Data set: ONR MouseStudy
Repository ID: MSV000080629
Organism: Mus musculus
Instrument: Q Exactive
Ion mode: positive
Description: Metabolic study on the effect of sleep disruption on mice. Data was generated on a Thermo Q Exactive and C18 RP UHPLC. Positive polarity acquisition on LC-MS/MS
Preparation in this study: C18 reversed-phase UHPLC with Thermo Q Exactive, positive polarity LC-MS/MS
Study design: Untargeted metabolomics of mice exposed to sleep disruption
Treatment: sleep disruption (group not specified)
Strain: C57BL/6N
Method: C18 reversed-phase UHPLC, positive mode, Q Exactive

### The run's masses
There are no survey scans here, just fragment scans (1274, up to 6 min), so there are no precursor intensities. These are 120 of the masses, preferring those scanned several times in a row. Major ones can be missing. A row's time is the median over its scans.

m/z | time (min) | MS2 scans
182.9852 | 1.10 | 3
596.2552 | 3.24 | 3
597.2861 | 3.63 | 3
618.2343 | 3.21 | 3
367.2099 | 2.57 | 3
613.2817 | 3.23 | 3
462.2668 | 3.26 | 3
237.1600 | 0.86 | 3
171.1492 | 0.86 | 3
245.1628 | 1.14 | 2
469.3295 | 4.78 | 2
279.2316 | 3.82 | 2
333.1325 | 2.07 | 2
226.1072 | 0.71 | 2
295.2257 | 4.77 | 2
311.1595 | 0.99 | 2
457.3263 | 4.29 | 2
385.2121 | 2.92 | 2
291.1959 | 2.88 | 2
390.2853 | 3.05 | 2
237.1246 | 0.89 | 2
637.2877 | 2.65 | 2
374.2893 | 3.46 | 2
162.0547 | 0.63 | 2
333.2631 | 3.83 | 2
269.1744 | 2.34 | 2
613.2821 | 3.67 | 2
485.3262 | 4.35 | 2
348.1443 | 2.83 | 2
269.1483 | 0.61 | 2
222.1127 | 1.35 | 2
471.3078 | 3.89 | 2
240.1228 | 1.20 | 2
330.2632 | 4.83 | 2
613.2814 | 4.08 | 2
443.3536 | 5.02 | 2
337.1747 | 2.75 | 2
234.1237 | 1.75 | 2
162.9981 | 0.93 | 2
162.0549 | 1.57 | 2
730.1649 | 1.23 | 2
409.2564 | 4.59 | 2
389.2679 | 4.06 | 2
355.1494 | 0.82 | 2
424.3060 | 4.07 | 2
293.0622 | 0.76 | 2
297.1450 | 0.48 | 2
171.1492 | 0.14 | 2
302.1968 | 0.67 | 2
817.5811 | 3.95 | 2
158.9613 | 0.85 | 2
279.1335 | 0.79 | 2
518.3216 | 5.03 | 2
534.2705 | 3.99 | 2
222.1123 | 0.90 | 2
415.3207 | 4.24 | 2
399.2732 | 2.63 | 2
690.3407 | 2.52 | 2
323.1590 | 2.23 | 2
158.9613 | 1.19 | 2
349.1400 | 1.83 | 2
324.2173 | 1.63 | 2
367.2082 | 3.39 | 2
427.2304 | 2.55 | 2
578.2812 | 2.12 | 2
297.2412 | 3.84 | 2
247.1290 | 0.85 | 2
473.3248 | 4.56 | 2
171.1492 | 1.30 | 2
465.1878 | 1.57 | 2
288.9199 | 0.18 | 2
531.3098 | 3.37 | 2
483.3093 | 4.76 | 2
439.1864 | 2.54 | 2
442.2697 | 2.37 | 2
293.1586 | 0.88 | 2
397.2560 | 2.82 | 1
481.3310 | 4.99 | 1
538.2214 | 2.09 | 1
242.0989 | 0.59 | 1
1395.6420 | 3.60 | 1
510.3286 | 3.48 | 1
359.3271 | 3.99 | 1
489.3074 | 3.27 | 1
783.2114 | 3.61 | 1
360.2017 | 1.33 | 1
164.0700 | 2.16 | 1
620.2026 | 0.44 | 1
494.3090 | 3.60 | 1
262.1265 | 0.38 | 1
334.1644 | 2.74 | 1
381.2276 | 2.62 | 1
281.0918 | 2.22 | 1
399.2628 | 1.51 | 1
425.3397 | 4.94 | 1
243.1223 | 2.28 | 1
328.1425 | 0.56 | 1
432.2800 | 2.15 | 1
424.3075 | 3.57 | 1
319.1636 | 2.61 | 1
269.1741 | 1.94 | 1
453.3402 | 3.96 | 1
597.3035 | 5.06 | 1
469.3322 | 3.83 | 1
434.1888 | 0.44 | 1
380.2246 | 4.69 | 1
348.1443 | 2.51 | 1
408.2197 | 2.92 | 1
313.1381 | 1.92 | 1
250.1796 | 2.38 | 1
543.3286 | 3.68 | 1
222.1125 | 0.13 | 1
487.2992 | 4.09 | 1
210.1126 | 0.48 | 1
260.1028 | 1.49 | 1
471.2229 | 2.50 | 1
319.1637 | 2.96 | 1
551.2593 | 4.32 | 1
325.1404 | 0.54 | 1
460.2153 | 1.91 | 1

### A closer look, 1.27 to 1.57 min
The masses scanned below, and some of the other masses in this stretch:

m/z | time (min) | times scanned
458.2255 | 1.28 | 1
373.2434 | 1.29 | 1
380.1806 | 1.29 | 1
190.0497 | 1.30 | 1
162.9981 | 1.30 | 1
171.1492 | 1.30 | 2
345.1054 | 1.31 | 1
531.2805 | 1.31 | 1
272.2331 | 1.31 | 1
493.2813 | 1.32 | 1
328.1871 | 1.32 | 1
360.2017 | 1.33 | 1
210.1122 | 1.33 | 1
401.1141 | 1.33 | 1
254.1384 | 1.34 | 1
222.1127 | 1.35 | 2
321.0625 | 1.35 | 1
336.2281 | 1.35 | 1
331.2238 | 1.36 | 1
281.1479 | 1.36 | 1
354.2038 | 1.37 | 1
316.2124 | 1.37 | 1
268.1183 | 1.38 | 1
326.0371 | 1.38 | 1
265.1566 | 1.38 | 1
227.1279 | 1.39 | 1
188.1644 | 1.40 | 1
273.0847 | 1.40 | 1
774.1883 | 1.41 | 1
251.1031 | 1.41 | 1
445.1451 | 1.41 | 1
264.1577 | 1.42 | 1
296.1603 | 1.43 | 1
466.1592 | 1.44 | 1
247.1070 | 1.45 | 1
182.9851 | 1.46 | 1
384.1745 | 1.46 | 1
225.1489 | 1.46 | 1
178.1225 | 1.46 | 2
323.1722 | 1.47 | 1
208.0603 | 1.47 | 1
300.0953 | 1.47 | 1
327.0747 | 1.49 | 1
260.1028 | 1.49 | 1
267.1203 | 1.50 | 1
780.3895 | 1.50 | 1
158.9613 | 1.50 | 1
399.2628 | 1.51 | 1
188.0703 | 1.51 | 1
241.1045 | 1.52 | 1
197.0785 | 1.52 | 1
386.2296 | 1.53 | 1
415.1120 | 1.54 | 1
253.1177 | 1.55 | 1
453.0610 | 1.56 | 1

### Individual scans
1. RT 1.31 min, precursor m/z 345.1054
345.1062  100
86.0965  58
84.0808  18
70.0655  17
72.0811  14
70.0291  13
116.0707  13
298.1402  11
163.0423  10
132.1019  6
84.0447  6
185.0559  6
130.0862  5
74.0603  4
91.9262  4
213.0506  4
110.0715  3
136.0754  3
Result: Tentative composition C15H18N2NaO6+. Another ion of the same compound would help confirm this. Estimated probability 0.61.
Annotated peaks: 70.0291 C3H4NO+; 70.0655 C4H8N+; 72.0811 C4H10N+; 74.0603 C3H8NO+; 84.0447 C4H6NO+; 84.0808 C5H10N+; 86.0965 C5H12N+; 116.0707 C5H10NO2+; 130.0862 C6H12NO2+; 132.1019 C6H14NO2+; 136.0754 C8H10NO+; 345.1062 precursor

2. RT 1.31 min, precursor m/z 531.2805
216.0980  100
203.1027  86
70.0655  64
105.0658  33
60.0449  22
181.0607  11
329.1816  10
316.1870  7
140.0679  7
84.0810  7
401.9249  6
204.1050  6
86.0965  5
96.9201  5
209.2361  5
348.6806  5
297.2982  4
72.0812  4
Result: C22H39N6O9+; most likely C22H38N6O9 as [M+H]+. No structure assigned. Estimated probability 0.92. Class: Polypeptides.
Annotated peaks: 60.0449 C2H6NO+; 70.0655 C4H8N+; 72.0812 C4H10N+; 84.0810 C5H10N+; 86.0965 C5H12N+; 105.0658 C3H9N2O2+; 181.0607 C8H9N2O3+; 216.0980 C8H14N3O4+; 316.1870 C14H26N3O5+

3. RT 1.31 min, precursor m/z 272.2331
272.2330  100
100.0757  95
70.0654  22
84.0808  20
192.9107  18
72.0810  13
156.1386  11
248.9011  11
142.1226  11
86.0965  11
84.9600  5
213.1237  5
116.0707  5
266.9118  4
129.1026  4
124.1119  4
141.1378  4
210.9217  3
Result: Composition C14H30N3O2+; not identified further. Estimated probability 0.93.
Annotated peaks: 70.0654 C4H8N+; 72.0810 C4H10N+; 84.0808 C5H10N+; 86.0965 C5H12N+; 100.0757 C5H10NO+; 116.0707 C5H10NO2+; 129.1026 C6H13N2O+; 142.1226 C8H16NO+; 156.1386 C9H18NO+; 272.2330 precursor

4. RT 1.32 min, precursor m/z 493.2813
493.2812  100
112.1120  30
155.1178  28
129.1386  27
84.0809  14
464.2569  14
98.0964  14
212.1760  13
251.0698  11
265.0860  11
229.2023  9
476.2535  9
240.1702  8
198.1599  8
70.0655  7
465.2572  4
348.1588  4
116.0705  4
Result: Tentatively O=C1C2c3cc(ccc3OC2c2ccc(O)cc2)C2CC(O)=NCCCN1CCCCNCCCN2 or a related isomer (C28H36N4O4, [M+H]+). Estimated probability 0.52. Class: 2-arylbenzofuran flavonoids.
Ranked candidates for C28H36N4O4 [M+H]+: O=C1C2c3cc(ccc3OC2c2ccc(O)cc2)C2CC(O)=NCCCN1CCCCNCCCN2 36%; O=C1CC2NCCCNCCCCN(CCCN1)C(=O)C1c3c(cccc32)OC1c1ccc(O)cc1 12%; O=C1CC2NCCCNCCCCN(CCCN1)C(=O)C=Cc1ccc(O)c(c1)Oc1ccc2cc1 9%; O=C1CC2NCCCCNCCCN(CCCN1)C(=O)C1c3cc2ccc3OC1c1ccc(O)cc1 6%; something else 37%
Annotated peaks: 70.0655 C4H8N+; 84.0809 C5H10N+; 98.0964 C6H12N+; 112.1120 C7H14N+; 116.0705 C5H10NO2+; 129.1386 C7H17N2+; 155.1178 C8H15N2O+; 198.1599 C10H20N3O+; 212.1760 C11H22N3O+; 229.2023 C11H25N4O+; 240.1702 C12H22N3O2+; 251.0698 C16H11O3+; 265.0860 C17H13O3+; 348.1588 C22H22NO3+; 464.2569 C27H34N3O4+ (CH3N lost); 476.2535 C28H34N3O4+ (NH3 lost); 493.2812 precursor

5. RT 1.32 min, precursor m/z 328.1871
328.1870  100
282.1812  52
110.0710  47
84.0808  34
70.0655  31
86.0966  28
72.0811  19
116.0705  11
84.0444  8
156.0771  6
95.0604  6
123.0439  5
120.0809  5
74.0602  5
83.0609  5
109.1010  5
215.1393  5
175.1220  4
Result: C15H26N3O5+; most likely C15H25N3O5 as [M+H]+. No structure assigned. Estimated probability 0.88. Class: Carboxylic acids and derivatives.
Ranked candidates for C15H25N3O5 [M+H]+: O=C(CCCCCCC(O)CO)NC(Cc1cnc[nH]1)C(=O)O (in silico) 11%; something else 89%
Annotated peaks: 70.0655 C4H8N+; 72.0811 C4H10N+; 74.0602 C3H8NO+; 83.0609 C4H7N2+; 84.0444 C4H6NO+; 84.0808 C5H10N+; 86.0966 C5H12N+; 95.0604 C5H7N2+; 109.1010 C8H13+; 110.0710 C5H8N3+; 116.0705 C5H10NO2+; 120.0809 C8H10N+; 123.0439 C7H7O2+; 156.0771 C6H10N3O2+; 175.1220 C11H15N2+; 215.1393 C10H19N2O3+; 282.1812 C14H24N3O3+ (CH2O2 lost); 328.1870 precursor

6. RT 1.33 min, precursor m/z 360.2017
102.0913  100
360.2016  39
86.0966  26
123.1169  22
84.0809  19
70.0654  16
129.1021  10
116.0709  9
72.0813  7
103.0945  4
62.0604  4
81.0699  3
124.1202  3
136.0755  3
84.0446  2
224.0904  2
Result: C17H30NO7+; most likely C17H29NO7 as [M+H]+. No structure assigned. Estimated probability 0.87.
Ranked candidates for C17H29NO7 [M+H]+: CC1(C)CC(OC(=O)CC(CC(=O)O)C(=O)O)CC(C)(C)N1CCO (in silico) 13%; something else 87%
Annotated peaks: 70.0654 C4H8N+; 72.0813 C4H10N+; 84.0809 C5H10N+; 86.0966 C5H12N+; 102.0913 C5H12NO+; 116.0709 C5H10NO2+; 123.1169 C9H15+; 360.2016 precursor

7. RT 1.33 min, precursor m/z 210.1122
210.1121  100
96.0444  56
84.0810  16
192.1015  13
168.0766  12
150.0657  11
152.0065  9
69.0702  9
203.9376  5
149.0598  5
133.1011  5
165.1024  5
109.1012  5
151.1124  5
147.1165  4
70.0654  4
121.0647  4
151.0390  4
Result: Composition C11H16NO3+; not identified further. Estimated probability 0.99.
Annotated peaks: 69.0702 C5H9+; 70.0654 C4H8N+; 84.0810 C5H10N+; 96.0444 C5H6NO+; 109.1012 C8H13+; 121.0647 C8H9O+ (C3H7NO2 lost); 133.1011 C10H13+ (CH3NO3 lost); 149.0598 C9H9O2+ (C2H7NO lost); 151.0390 C8H7O3+ (C3H9N lost); 151.1124 C10H15O+ (CHNO2 lost); 192.1015 C11H14NO2+ (H2O lost); 210.1121 precursor

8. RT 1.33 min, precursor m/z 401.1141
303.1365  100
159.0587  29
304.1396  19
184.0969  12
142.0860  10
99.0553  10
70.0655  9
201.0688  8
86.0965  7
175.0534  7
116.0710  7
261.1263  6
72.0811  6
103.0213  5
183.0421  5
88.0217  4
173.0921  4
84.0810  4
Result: Tentatively S-acetylphosphopantotheine, CC(=O)SCCNC(=O)CCNC(=O)C(O)C(C)(C)COP(=O)(O)O (C13H25N2O8PS, [M+H]+). Estimated probability 0.68. Class: Carboxylic acids and derivatives.
Ranked candidates for C13H25N2O8PS [M+H]+: S-acetylphosphopantotheine, CC(=O)SCCNC(=O)CCNC(=O)C(O)C(C)(C)COP(=O)(O)O 68%; something else 32%
Annotated peaks: 70.0655 C4H8N+; 72.0811 C4H10N+; 86.0965 C5H12N+; 88.0217 C3H6NS+; 99.0553 C4H7N2O+; 103.0213 C4H7OS+; 116.0710 C5H10NO2+; 142.0860 C7H12NO2+; 159.0587 C6H11N2OS+; 175.0534 C6H11N2O2S+; 184.0969 C9H14NO3+; 303.1365 C13H23N2O4S+ (H3PO4 lost)

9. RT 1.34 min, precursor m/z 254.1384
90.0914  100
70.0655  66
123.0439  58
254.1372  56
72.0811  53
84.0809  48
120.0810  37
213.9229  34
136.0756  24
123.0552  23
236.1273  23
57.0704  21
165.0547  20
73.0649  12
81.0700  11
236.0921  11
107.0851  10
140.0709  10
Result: C13H20NO4+; most likely C13H19NO4 as [M+H]+. No structure assigned. Estimated probability 0.92. Class: Phenols.
Annotated peaks: 57.0704 C4H9+; 70.0655 C4H8N+; 72.0811 C4H10N+; 73.0649 C4H9O+; 81.0700 C6H9+; 84.0809 C5H10N+; 90.0914 C4H12NO+; 107.0851 C8H11+; 120.0810 C8H10N+; 123.0439 C7H7O2+; 136.0756 C8H10NO+; 140.0709 C7H10NO2+; 165.0547 C9H9O3+ (C4H11NO lost); 236.1273 C13H18NO3+ (H2O lost); 254.1372 precursor

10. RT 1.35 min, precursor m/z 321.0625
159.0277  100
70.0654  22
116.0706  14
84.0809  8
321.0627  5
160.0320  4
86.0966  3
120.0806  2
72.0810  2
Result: Tentatively 5'-Methylthioinosine, CSCC1OC(n2cnc3c(=O)[nH]cnc32)C(O)C1O or a related isomer (C11H14N4O4S, [M+Na]+). Estimated probability 0.56.
Ranked candidates for C11H14N4O4S [M+Na]+: 5'-Methylthioinosine, CSCC1OC(n2cnc3c(=O)[nH]cnc32)C(O)C1O 24%; CC1(n2cnc3c(=O)[nH]cnc32)OC(CO)C(O)C1S 6%; something else 70%
Annotated peaks: 70.0654 C4H8N+; 84.0809 C5H10N+; 116.0706 C5H10NO2+; 159.0277 C5H4N4NaO+; 321.0627 precursor

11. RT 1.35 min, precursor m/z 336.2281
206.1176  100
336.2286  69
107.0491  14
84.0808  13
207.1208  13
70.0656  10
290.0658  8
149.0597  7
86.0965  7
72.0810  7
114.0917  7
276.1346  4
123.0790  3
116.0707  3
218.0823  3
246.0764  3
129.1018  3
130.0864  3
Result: Tentative composition C18H30N3O3+. Estimated probability 0.57.
Ranked candidates for C18H29N3O3 [M+H]+: CC(=O)NCCCCNCCCNC(=O)CCc1ccc(O)cc1 (in silico) 17%; something else 83%
Annotated peaks: 70.0656 C4H8N+; 72.0810 C4H10N+; 84.0808 C5H10N+; 86.0965 C5H12N+; 107.0491 C7H7O+; 114.0917 C6H12NO+; 149.0597 C9H9O2+; 206.1176 C12H16NO2+; 336.2286 precursor

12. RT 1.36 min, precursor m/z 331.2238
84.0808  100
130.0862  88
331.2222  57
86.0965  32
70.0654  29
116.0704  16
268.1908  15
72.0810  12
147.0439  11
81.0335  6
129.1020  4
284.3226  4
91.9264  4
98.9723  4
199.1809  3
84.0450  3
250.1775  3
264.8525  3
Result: C16H31N2O5+; most likely C16H30N2O5 as [M+H]+. No structure assigned. Estimated probability 0.94. Class: Carboxylic acids and derivatives.
Ranked candidates for C16H30N2O5 [M+H]+: NC(CCCCNC(=O)CCCCCCCCC(=O)O)C(=O)O (in silico) 12%; NCCCCC(NC(=O)CCCCCCCCC(=O)O)C(=O)O (in silico) 7%; something else 81%
Annotated peaks: 70.0654 C4H8N+; 72.0810 C4H10N+; 81.0335 C5H5O+; 84.0808 C5H10N+; 86.0965 C5H12N+; 116.0704 C5H10NO2+; 129.1020 C6H13N2O+; 130.0862 C6H12NO2+; 147.0439 C9H7O2+; 268.1908 C15H26NO3+ (CH5NO2 lost); 331.2222 precursor

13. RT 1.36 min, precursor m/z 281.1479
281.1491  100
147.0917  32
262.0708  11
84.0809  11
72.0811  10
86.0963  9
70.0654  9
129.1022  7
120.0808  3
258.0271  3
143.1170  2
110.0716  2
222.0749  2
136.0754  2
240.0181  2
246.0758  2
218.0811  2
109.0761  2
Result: C14H21N2O4+; most likely C14H20N2O4 as [M+H]+. No structure assigned. Estimated probability 0.75.
Annotated peaks: 70.0654 C4H8N+; 72.0811 C4H10N+; 84.0809 C5H10N+; 86.0963 C5H12N+; 109.0761 C6H9N2+; 120.0808 C8H10N+; 129.1022 C6H13N2O+; 136.0754 C8H10NO+; 143.1170 C7H15N2O+; 147.0917 C9H11N2+; 218.0811 C12H12NO3+; 222.0749 C11H12NO4+ (C3H9N lost); 281.1491 precursor

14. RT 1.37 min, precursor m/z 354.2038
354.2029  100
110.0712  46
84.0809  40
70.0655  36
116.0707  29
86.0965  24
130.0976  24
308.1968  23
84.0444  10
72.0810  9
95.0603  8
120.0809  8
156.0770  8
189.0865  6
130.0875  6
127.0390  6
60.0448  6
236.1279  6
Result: C17H28N3O5+; most likely C17H27N3O5 as [M+H]+. No structure assigned. Estimated probability 0.72.
Annotated peaks: 60.0448 C2H6NO+; 70.0655 C4H8N+; 72.0810 C4H10N+; 84.0444 C4H6NO+; 84.0809 C5H10N+; 86.0965 C5H12N+; 95.0603 C5H7N2+; 110.0712 C5H8N3+; 116.0707 C5H10NO2+; 120.0809 C8H10N+; 127.0390 C6H7O3+; 130.0875 C6H12NO2+; 130.0976 C5H12N3O+; 156.0770 C6H10N3O2+; 189.0865 C7H13N2O4+; 236.1279 C13H18NO3+; 308.1968 C16H26N3O3+ (CH2O2 lost); 354.2029 precursor

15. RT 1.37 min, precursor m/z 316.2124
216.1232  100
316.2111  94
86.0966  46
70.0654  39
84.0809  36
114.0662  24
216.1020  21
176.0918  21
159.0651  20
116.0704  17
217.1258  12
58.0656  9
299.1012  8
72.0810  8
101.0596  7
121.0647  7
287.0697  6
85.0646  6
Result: Tentative composition C16H30NO5+. A better scan would help confirm this. Estimated probability 0.58.
Ranked candidates for C16H29NO5 [M+H]+: COC(=O)CCC(=O)OCCN1C(C)(C)CC(O)CC1(C)C 20%; C=C(CC(=O)OC)OOCCN1C(C)(C)CC(O)CC1(C)C 14%; COC(=O)CCC(=O)OCCN1C(C)(C)CCC(O)C1(C)C 4%; something else 62%
Annotated peaks: 58.0656 C3H8N+; 70.0654 C4H8N+; 72.0810 C4H10N+; 84.0809 C5H10N+; 85.0646 C5H9O+; 86.0966 C5H12N+; 101.0596 C5H9O2+; 116.0704 C5H10NO2+; 121.0647 C8H9O+; 159.0651 C7H11O4+; 176.0918 C7H14NO4+; 216.1232 C10H18NO4+; 316.2111 precursor

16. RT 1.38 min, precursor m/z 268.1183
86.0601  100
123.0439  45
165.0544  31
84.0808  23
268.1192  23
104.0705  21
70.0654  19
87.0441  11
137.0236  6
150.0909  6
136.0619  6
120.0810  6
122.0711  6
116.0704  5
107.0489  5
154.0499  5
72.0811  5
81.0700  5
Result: C13H18NO5+; most likely C13H17NO5 as [M+H]+. No structure assigned. Estimated probability 0.93. Class: Carboxylic acids and derivatives.
Ranked candidates for C13H17NO5 [M+H]+: O=C(O)CCCNC(=O)CCc1ccc(O)c(O)c1 (in silico) 22%; something else 78%
Annotated peaks: 70.0654 C4H8N+; 72.0811 C4H10N+; 81.0700 C6H9+; 84.0808 C5H10N+; 86.0601 C4H8NO+; 87.0441 C4H7O2+; 104.0705 C4H10NO2+; 107.0489 C7H7O+; 116.0704 C5H10NO2+; 120.0810 C8H10N+; 123.0439 C7H7O2+; 137.0236 C7H5O3+; 150.0909 C9H12NO+; 154.0499 C7H8NO3+; 165.0544 C9H9O3+; 268.1192 precursor

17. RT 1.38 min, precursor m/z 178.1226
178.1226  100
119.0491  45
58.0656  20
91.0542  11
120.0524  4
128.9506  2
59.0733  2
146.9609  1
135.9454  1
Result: Composition C11H16NO+; not identified further. Estimated probability 1.00. Class: Benzene and substituted derivatives.
Ranked candidates for C11H16NO [M]+: (3-formylphenyl)methyl-trimethylazanium, C[N+](C)(C)Cc1cccc(C=O)c1 18%; (2-formylphenyl)methyl-trimethylazanium, C[N+](C)(C)Cc1ccccc1C=O 18%; trimethyl(phenacyl)azanium, C[N+](C)(C)CC(=O)c1ccccc1 16%; (4-formylphenyl)methyl-trimethylazanium, C[N+](C)(C)Cc1ccc(C=O)cc1 4%; something else 44%
Annotated peaks: 58.0656 C3H8N+; 91.0542 C7H7+ (C4H9NO lost); 119.0491 C8H7O+ (C3H9N lost); 178.1226 precursor

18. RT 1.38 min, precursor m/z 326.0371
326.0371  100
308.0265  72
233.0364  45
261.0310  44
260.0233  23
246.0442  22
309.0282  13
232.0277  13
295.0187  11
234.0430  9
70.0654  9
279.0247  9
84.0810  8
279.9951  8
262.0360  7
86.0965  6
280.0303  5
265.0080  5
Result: Likely Urothion, CSc1c(C(O)CO)sc2nc3nc(N)[nH]c(=O)c3nc12 (C11H11N5O3S2, [M+H]+). Estimated probability 0.77. Class: Pteridines and derivatives.
Ranked candidates for C11H11N5O3S2 [M+H]+: Urothion, CSc1c(C(O)CO)sc2nc3nc(N)[nH]c(=O)c3nc12 77%; something else 23%
Annotated peaks: 70.0654 C4H8N+; 232.0277 C9H6N5OS+ (C2H6O2S lost); 234.0430 C9H8N5OS+ (C2H4O2S lost); 246.0442 C10H8N5OS+ (CH4O2S lost); 260.0233 C10H6N5O2S+; 279.9951 C9H6N5O2S2+ (C2H6O lost); 280.0303 C10H10N5OS2+ (CH2O2 lost); 308.0265 C11H10N5O2S2+ (H2O lost); 326.0371 precursor

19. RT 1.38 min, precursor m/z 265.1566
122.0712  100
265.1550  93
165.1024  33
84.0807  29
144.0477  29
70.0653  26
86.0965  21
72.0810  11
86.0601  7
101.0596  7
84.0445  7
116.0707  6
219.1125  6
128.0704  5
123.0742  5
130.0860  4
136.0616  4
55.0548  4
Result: Tentative composition C14H21N2O3+. A better scan would help confirm this.

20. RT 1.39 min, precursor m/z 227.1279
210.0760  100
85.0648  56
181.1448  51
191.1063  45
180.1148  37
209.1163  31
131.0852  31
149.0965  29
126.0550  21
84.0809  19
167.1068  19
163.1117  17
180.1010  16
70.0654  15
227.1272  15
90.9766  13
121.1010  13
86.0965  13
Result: Neutral losses: H2O to 209.1163, 2 H2O to 191.1063, C2H4O2 to 167.1068, CH2O2 + H2O to 163.1117. By mass alone: 86.0965 C5H12N+, 84.0809 C5H10N+, 70.0654 C4H8N+. Often a marker: 84.0809 (lysine or pipecolate immonium); isomers are possible. No formula scored well. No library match.

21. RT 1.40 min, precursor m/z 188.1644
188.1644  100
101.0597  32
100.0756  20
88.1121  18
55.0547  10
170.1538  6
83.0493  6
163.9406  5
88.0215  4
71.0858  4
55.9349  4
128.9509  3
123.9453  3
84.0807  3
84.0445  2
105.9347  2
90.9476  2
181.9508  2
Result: C10H22NO2+; most likely C10H21NO2 as [M+H]+. No structure assigned. Estimated probability 0.99.
Annotated peaks: 55.0547 C4H7+; 71.0858 C5H11+; 83.0493 C5H7O+; 84.0445 C4H6NO+; 84.0807 C5H10N+; 88.1121 C5H14N+; 100.0756 C5H10NO+ (C5H12O lost); 101.0597 C5H9O2+ (C5H13N lost); 170.1538 C10H20NO+ (H2O lost); 188.1644 precursor

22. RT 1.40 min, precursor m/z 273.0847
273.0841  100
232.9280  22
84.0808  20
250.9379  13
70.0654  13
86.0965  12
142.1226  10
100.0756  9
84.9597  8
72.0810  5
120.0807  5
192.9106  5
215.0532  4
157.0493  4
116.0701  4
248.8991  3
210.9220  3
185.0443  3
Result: Composition C12H14N2NaO4+; not identified further. Another ion of the same compound would help confirm this.

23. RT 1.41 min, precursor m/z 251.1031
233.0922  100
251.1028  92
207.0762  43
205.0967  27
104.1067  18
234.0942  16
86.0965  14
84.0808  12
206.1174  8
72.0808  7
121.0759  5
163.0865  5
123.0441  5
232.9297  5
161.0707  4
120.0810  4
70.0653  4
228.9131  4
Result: Composition C12H15N2O4+; not identified further. Estimated probability 0.96.
Annotated peaks: 72.0808 C4H10N+; 84.0808 C5H10N+; 121.0759 C7H9N2+; 123.0441 C7H7O2+; 161.0707 C9H9N2O+ (C3H6O3 lost); 163.0865 C9H11N2O+ (C3H4O3 lost); 205.0967 C11H13N2O2+ (CH2O2 lost); 207.0762 C10H11N2O3+ (C2H4O lost); 233.0922 C12H13N2O3+ (H2O lost); 251.1028 precursor

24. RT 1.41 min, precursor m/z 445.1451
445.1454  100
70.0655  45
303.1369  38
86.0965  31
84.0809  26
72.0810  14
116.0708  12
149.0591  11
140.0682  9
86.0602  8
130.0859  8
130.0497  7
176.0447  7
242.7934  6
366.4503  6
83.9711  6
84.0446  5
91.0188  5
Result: By mass alone: 130.0497 C5H8NO3+, 116.0708 C5H10NO2+, 86.0965 C5H12N+, 86.0602 C4H8NO+, 84.0809 C5H10N+, 84.0446 C4H6NO+, 72.0810 C4H10N+, 70.0655 C4H8N+. Often a marker: 86.0965 (leucine or isoleucine immonium), 84.0809 (lysine or pipecolate immonium), 70.0655 (proline immonium); isomers are possible. Tentative formulas, best first: C22H26ClN4O2S+, score 0.10. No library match.

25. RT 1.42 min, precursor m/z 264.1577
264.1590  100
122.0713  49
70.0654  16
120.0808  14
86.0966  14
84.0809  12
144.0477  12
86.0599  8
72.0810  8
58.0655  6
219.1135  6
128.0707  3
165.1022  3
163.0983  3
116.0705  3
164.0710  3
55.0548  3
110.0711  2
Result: Tentative composition C15H22NO3+. A better scan would help confirm this. Estimated probability 0.73.
Annotated peaks: 55.0548 C4H7+; 58.0655 C3H8N+; 70.0654 C4H8N+; 72.0810 C4H10N+; 84.0809 C5H10N+; 86.0599 C4H8NO+; 86.0966 C5H12N+; 116.0705 C5H10NO2+; 120.0808 C8H10N+; 128.0707 C6H10NO2+; 164.0710 C9H10NO2+; 264.1590 precursor

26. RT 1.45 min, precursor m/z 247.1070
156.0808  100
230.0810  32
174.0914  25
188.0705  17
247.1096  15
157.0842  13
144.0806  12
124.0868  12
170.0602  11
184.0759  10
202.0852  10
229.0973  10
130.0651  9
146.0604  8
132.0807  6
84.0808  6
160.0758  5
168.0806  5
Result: C13H15N2O3+; most likely C13H14N2O3 as [M+H]+. No structure assigned. Estimated probability 0.95.
Ranked candidates for C13H14N2O3 [M+H]+: O=C(O)C1Cc2c([nH]c3ccccc23)C(CO)N1 43%; 2-amino-5-(1H-indol-3-yl)-4-oxopentanoic acid, NC(CC(=O)Cc1c[nH]c2ccccc12)C(=O)O 4%; something else 53%
Annotated peaks: 84.0808 C5H10N+; 130.0651 C9H8N+; 132.0807 C9H10N+; 144.0806 C10H10N+; 146.0604 C9H8NO+; 156.0808 C11H10N+ (C2H5NO3 lost); 160.0758 C10H10NO+ (C3H5NO2 lost); 168.0806 C12H10N+ (CH5NO3 lost); 170.0602 C11H8NO+ (C2H7NO2 lost); 174.0914 C11H12NO+ (C2H3NO2 lost); 184.0759 C12H10NO+ (CH5NO2 lost); 188.0705 C11H10NO2+ (C2H5NO lost); 202.0852 C12H12NO2+ (CH3NO lost); 229.0973 C13H13N2O2+ (H2O lost); 230.0810 C13H12NO3+ (NH3 lost); 247.1096 precursor

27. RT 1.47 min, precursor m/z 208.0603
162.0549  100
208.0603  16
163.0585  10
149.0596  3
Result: Composition C10H10NO4+; not identified further. Estimated probability 0.99.
Annotated peaks: 162.0549 C9H8NO2+ (CH2O2 lost); 208.0603 precursor

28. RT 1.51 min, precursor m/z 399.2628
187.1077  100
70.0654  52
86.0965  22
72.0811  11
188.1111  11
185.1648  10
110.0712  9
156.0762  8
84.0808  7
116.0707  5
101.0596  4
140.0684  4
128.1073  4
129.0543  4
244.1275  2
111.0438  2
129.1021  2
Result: C19H35N4O5+; most likely C19H34N4O5 as [M+H]+. No structure assigned. Estimated probability 0.97. Class: Polypeptides.
Ranked candidates for C19H34N4O5 [M+H]+: CC(C)CC(N)C(=O)NC(C(=O)N1CCCC1C(=O)NC(C)C(=O)O)C(C)C (in silico) 6%; CCC(C)C(N)C(=O)NC(C(=O)N1CCCC1C(=O)NC(C)C(=O)O)C(C)C (in silico) 4%; CCC(C)C(NC(=O)C(N)C(C)C)C(=O)N1CCCC1C(=O)NC(C)C(=O)O (in silico) 4%; something else 86%
Annotated peaks: 70.0654 C4H8N+; 72.0811 C4H10N+; 84.0808 C5H10N+; 86.0965 C5H12N+; 101.0596 C5H9O2+; 110.0712 C5H8N3+; 116.0707 C5H10NO2+; 128.1073 C7H14NO+; 156.0762 C6H10N3O2+; 185.1648 C10H21N2O+; 187.1077 C8H15N2O3+

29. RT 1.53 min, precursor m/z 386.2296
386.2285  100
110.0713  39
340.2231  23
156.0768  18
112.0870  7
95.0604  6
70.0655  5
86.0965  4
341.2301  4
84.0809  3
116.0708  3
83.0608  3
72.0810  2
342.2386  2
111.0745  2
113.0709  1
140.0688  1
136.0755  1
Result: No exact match. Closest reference: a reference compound, CCCCCC(C)NC(Cc1cnc[nH]1)C(=O)O ([M+H]+ 254.1863), shifted by +132.0423 (+C5H8O4). Ion C18H32N3O6+, neutral C18H31N3O6. The scaffold is a hypothesis.
Annotated peaks: 83.0608 C4H7N2+; 95.0604 C5H7N2+; 110.0713 C5H8N3+; 112.0870 C5H10N3+; 156.0768 C6H10N3O2+; 340.2231 C17H30N3O4+ (CH2O2 lost); 342.2386 C17H32N3O4+ (CO2 lost); 386.2285 precursor

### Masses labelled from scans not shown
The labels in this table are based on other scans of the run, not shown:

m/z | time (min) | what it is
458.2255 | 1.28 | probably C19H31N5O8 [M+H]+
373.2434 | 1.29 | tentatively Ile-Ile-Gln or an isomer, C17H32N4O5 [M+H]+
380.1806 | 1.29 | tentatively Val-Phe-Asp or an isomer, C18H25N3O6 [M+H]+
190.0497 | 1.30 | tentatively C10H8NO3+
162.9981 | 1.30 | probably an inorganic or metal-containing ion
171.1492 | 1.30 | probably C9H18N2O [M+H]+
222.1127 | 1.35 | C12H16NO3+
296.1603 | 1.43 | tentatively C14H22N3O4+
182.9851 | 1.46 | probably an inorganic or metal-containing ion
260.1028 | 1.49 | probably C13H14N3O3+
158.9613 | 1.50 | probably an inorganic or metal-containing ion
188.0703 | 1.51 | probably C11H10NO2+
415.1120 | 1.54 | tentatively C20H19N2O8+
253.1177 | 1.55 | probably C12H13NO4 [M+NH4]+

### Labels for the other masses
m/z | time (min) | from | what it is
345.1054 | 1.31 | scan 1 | tentatively C15H18N2NaO6+
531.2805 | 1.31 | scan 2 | probably C22H38N6O9 [M+H]+
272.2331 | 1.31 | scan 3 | C14H30N3O2+
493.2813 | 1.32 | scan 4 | tentatively O=C1C2c3cc(ccc3OC2c2ccc(O)cc2)C2CC(O)=NCCCN1CCCCNCCCN2 or an isomer, C28H36N4O4 [M+H]+
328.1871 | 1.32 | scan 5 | probably C15H25N3O5 [M+H]+
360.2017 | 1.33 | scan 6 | probably C17H29NO7 [M+H]+
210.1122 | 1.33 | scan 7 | C11H16NO3+
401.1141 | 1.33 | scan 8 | tentatively S-acetylphosphopantotheine, C13H25N2O8PS [M+H]+
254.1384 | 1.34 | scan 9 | probably C13H19NO4 [M+H]+
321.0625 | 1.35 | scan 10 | tentatively 5'-Methylthioinosine or an isomer, C11H14N4O4S [M+Na]+
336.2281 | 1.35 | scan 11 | tentatively C18H30N3O3+
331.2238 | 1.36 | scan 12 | probably C16H30N2O5 [M+H]+
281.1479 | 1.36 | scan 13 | probably C14H20N2O4 [M+H]+
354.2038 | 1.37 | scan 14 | probably C17H27N3O5 [M+H]+
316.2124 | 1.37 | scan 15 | tentatively C16H30NO5+
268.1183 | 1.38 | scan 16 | probably C13H17NO5 [M+H]+
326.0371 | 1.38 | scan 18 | likely Urothion, C11H11N5O3S2 [M+H]+
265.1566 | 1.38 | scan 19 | tentatively C14H21N2O3+
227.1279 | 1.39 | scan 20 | unknown
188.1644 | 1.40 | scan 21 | probably C10H21NO2 [M+H]+
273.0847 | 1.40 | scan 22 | probably C12H14N2NaO4+
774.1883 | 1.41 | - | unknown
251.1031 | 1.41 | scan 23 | C12H15N2O4+
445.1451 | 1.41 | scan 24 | unknown
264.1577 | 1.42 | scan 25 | tentatively C15H22NO3+
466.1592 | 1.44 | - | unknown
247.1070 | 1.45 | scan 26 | probably C13H14N2O3 [M+H]+
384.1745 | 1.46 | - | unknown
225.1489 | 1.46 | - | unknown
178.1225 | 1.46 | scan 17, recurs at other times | C11H16NO+ (perhaps background, or a peak's tail)
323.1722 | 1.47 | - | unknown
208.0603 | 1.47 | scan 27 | C10H10NO4+
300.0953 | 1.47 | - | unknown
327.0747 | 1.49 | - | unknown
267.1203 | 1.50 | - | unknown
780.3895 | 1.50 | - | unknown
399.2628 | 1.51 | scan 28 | probably C19H34N4O5 [M+H]+
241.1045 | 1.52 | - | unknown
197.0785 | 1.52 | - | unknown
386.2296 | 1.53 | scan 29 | probably C18H31N3O6 [M+H]+
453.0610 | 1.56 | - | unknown